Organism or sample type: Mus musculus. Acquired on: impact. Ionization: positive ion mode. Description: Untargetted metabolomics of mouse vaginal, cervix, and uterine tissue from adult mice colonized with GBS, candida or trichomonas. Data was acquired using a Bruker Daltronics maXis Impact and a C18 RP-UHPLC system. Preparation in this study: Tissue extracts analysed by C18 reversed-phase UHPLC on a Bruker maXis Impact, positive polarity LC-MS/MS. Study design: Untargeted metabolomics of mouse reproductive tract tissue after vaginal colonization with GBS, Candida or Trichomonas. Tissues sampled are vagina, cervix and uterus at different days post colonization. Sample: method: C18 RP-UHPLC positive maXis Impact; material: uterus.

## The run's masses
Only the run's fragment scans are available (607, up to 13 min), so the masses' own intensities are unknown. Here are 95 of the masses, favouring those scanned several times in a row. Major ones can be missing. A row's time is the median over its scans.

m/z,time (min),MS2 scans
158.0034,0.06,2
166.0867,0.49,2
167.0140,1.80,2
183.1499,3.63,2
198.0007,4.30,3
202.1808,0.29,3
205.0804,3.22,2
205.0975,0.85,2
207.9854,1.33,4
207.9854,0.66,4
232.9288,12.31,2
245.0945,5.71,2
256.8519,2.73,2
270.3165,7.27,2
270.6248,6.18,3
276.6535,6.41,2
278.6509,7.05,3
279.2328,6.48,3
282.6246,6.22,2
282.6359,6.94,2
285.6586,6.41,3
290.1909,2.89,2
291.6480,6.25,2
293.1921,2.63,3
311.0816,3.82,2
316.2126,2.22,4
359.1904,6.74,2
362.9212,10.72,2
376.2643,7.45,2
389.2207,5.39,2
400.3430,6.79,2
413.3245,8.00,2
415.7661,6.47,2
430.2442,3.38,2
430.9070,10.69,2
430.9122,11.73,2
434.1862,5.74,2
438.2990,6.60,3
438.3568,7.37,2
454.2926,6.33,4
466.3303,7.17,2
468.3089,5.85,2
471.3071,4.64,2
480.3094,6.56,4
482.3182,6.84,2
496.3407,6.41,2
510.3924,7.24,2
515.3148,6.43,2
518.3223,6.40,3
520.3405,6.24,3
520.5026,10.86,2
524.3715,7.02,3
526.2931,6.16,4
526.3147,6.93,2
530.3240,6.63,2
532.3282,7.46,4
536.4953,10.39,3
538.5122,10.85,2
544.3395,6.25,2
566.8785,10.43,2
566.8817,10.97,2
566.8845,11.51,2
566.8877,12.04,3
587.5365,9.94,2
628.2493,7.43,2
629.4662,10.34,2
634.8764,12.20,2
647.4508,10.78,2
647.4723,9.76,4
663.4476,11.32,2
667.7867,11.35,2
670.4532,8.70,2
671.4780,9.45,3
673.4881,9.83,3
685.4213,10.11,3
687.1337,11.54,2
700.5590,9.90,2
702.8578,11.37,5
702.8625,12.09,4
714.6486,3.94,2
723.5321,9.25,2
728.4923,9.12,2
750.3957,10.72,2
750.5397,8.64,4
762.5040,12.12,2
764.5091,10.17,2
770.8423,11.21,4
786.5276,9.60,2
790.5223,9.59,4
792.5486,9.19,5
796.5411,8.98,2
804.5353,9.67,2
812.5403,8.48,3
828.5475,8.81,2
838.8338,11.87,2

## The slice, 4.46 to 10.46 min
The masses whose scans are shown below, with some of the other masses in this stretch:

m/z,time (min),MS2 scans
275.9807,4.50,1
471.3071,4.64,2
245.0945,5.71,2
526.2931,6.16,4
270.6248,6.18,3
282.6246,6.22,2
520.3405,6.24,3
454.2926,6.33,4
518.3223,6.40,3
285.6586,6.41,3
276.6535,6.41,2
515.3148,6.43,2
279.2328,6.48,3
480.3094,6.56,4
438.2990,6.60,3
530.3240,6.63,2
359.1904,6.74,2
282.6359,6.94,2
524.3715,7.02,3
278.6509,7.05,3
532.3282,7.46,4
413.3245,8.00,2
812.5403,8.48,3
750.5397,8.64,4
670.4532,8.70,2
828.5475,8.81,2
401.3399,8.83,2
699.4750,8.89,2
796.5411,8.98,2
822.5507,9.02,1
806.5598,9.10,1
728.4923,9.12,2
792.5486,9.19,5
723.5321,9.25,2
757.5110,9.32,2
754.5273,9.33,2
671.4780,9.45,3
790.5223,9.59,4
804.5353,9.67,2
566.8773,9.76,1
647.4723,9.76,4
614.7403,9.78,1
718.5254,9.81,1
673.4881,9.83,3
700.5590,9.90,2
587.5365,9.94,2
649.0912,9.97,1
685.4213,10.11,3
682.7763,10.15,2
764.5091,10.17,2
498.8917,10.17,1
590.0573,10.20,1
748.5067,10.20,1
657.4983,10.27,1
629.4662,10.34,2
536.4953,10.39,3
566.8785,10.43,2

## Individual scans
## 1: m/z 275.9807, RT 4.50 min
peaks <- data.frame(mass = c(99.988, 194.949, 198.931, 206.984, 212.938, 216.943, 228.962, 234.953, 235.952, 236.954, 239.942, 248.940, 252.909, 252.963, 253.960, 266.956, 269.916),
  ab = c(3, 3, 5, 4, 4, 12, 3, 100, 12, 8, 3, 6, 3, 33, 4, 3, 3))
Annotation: Likely inorganic or metal-containing ion.

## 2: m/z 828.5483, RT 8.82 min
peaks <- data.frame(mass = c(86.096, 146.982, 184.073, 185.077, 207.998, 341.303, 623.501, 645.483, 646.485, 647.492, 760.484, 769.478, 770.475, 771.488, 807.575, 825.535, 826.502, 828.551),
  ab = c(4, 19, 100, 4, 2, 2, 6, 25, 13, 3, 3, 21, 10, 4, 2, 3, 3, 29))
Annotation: Tentative composition C46H80NNaO8P+. Class: Glycerophospholipids.
Fragment ions:
  828.551 = precursor
  770.475 = C42H70NNaO8P+ (C4H10 lost)
  769.478 = C43H71NaO8P+ (C3H9N lost)
  146.982 = C2H5NaO4P+
  86.096 = C5H12N+

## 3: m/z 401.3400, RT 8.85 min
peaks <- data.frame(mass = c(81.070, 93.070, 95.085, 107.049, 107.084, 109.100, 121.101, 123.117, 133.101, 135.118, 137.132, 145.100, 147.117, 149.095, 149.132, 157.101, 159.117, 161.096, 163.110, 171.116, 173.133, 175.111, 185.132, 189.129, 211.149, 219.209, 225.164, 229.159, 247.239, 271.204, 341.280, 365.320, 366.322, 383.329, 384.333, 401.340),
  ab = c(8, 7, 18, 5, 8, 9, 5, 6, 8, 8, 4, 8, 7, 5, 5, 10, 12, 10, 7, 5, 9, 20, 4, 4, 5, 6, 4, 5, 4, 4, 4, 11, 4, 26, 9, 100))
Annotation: C27H45O2+; most likely C27H44O2 as [M+H]+. No structure assigned. Class: Steroids and steroid derivatives.
Fragment ions:
  401.340 = precursor
  365.320 = C27H41+ (2 H2O lost)
  229.159 = C16H21O+
  211.149 = C16H19+
  175.111 = C12H15O+
  173.133 = C13H17+
  171.116 = C13H15+
  161.096 = C11H13O+
  159.117 = C12H15+
  157.101 = C12H13+
  149.132 = C11H17+
  147.117 = C11H15+
  137.132 = C10H17+
  135.118 = C10H15+
  133.101 = C10H13+
  123.117 = C9H15+
  121.101 = C9H13+
  109.100 = C8H13+
  107.049 = C7H7O+
  95.085 = C7H11+
  93.070 = C7H9+
  81.070 = C6H9+

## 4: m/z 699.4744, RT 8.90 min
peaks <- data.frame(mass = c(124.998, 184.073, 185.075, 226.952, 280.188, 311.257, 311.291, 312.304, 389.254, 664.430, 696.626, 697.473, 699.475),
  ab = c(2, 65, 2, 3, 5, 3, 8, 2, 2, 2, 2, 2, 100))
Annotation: Tentative composition C37H68N2O8P+.
Fragment ions:
  699.475 = precursor
  184.073 = C5H15NO4P+

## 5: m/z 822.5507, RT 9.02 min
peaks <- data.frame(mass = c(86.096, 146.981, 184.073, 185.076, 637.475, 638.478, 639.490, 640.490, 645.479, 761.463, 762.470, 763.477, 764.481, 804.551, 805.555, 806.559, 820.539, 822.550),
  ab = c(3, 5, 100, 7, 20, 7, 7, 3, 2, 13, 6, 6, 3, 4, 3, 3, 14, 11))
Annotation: Tentative composition C44H80NNaO9P+. The selected precursor is its M+2 isotope peak.

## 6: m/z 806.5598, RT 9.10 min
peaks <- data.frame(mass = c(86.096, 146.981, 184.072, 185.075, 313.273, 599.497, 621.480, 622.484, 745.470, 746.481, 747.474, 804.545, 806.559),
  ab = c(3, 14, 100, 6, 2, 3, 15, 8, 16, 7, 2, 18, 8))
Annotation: Tentative composition C46H79NO8P+. The selected precursor is its M+2 isotope peak.

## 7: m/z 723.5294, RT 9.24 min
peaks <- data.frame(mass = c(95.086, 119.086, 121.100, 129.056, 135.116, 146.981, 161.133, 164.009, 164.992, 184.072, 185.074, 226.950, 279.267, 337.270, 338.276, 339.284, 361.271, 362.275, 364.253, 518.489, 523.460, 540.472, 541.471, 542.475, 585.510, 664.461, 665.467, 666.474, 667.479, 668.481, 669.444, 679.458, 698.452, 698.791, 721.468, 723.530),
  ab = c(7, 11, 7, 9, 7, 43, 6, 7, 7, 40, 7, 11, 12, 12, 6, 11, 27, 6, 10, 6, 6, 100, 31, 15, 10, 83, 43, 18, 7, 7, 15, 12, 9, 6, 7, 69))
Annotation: By mass alone: 161.133 C12H17+, 119.086 C9H11+, 95.086 C7H11+.

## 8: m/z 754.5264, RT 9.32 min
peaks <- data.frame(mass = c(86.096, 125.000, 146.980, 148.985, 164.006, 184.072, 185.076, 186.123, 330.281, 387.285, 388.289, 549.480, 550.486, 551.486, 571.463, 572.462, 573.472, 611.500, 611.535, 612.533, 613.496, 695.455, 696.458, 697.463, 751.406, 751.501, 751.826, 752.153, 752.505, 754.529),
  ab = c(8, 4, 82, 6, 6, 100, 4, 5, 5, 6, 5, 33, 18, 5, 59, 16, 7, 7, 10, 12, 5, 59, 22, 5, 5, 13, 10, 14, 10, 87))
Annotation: Mass differences fit C3H9N to 695.455. By mass alone: 86.096 C5H12N+.

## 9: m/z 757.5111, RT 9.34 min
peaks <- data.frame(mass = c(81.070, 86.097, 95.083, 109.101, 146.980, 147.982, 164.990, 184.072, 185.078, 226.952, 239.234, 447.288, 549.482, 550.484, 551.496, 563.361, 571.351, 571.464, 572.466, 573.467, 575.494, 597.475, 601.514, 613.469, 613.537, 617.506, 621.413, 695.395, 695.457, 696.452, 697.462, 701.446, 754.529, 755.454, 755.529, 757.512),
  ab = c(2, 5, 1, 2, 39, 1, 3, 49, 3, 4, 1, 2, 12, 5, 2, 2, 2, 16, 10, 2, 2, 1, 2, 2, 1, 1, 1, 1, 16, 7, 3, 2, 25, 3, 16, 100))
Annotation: Tentative composition C40H74N2O9P+. This scan alone may not settle the call.

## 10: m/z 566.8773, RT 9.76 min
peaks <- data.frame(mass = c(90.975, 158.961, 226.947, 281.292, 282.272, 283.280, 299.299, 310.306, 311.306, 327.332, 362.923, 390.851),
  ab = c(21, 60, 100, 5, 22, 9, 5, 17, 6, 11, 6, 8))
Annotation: Likely inorganic or metal-containing ion.

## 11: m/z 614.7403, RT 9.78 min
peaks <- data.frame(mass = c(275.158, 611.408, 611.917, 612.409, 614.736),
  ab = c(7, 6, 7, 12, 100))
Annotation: Likely inorganic or metal-containing ion. This scan alone may not settle the call.

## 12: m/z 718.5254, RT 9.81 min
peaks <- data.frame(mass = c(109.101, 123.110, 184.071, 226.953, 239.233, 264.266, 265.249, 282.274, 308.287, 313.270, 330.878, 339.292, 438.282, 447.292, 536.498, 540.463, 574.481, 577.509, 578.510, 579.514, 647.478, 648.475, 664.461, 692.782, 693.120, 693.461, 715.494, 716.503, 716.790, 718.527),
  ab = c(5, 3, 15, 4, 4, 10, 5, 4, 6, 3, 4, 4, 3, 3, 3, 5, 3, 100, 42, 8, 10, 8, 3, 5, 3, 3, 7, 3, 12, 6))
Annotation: Mass differences fit C2H8NO4P to 577.509. By mass alone: 109.101 C8H13+.

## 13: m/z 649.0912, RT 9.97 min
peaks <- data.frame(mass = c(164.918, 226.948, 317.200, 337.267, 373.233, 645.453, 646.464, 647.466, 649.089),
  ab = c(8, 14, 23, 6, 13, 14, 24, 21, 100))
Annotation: Likely inorganic or metal-containing ion. This scan alone may not settle the call.

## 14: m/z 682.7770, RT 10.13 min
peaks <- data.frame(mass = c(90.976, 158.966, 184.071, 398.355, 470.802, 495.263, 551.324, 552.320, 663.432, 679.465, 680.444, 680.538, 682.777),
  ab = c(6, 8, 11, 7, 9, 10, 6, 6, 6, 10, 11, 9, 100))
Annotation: Likely inorganic or metal-containing ion. This scan alone may not settle the call.

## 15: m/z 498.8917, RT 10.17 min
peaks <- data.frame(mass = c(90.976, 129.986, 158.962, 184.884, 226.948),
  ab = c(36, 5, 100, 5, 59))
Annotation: Likely inorganic or metal-containing ion.

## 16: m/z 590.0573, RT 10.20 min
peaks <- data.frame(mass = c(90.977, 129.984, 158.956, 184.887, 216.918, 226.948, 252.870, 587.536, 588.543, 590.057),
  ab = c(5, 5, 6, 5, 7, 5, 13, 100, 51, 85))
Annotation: Likely inorganic or metal-containing ion.

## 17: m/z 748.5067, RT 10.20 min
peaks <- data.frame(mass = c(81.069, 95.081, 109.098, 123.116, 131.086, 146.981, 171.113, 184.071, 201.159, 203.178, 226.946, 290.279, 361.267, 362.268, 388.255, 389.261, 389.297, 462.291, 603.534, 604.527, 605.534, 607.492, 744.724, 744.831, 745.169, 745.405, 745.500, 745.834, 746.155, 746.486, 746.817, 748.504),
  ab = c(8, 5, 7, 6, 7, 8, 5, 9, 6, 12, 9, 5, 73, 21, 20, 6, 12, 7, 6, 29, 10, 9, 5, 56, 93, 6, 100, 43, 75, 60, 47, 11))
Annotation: By mass alone: 171.113 C8H15N2O2+, 131.086 C10H11+.

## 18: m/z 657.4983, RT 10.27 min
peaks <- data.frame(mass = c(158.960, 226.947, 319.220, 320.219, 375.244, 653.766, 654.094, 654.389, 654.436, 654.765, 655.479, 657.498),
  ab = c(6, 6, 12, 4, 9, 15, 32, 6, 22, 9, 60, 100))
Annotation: Tentative composition C39H68NaO6+. The selected precursor is its M+2 isotope peak.

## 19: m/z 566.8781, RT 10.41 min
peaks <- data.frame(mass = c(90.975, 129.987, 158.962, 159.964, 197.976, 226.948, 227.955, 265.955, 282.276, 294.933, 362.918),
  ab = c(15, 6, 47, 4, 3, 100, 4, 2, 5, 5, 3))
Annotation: Likely inorganic or metal-containing ion.

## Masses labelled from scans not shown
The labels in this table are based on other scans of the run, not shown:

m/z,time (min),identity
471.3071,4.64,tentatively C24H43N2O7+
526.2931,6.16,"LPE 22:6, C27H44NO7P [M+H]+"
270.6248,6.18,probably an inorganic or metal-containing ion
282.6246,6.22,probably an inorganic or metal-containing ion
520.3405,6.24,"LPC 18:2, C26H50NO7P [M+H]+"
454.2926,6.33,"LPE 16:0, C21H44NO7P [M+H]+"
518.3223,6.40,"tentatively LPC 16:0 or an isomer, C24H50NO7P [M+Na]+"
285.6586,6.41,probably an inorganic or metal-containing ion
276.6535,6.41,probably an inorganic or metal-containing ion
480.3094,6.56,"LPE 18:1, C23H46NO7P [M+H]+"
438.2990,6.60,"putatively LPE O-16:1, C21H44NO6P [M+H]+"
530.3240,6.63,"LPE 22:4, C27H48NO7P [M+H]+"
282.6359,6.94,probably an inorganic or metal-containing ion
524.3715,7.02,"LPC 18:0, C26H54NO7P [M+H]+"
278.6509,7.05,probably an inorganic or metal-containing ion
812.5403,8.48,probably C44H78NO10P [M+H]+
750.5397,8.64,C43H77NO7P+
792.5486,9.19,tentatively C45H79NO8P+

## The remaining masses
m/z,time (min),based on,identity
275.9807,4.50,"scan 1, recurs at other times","probably an inorganic or metal-containing ion (perhaps background, or a peak's tail)"
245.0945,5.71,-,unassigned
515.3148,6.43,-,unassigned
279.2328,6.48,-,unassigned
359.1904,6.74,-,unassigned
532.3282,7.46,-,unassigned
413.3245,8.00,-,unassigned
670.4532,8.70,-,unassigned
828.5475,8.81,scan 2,tentatively C46H80NNaO8P+
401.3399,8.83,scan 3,probably C27H44O2 [M+H]+
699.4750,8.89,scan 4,tentatively C37H68N2O8P+
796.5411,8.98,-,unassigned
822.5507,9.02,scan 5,perhaps an isotope peak of C44H80NNaO9P+
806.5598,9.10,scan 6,perhaps an isotope peak of C46H79NO8P+
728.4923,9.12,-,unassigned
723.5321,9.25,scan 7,unassigned
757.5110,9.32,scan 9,tentatively C40H74N2O9P+
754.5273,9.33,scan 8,unassigned
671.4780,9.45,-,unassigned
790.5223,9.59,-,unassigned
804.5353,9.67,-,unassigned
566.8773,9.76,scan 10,probably an inorganic or metal-containing ion
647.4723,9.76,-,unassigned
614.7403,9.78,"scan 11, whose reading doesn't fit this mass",unassigned
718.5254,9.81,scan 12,unassigned
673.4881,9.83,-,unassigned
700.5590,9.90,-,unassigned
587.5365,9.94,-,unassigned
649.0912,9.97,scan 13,probably an inorganic or metal-containing ion
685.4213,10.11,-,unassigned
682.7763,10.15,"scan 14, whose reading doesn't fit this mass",unassigned
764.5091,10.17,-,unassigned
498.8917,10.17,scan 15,probably an inorganic or metal-containing ion
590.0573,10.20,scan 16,probably an inorganic or metal-containing ion
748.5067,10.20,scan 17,unassigned
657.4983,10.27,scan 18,perhaps an isotope peak of C39H68NaO6+
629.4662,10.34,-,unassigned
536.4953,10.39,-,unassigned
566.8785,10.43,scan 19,probably an inorganic or metal-containing ion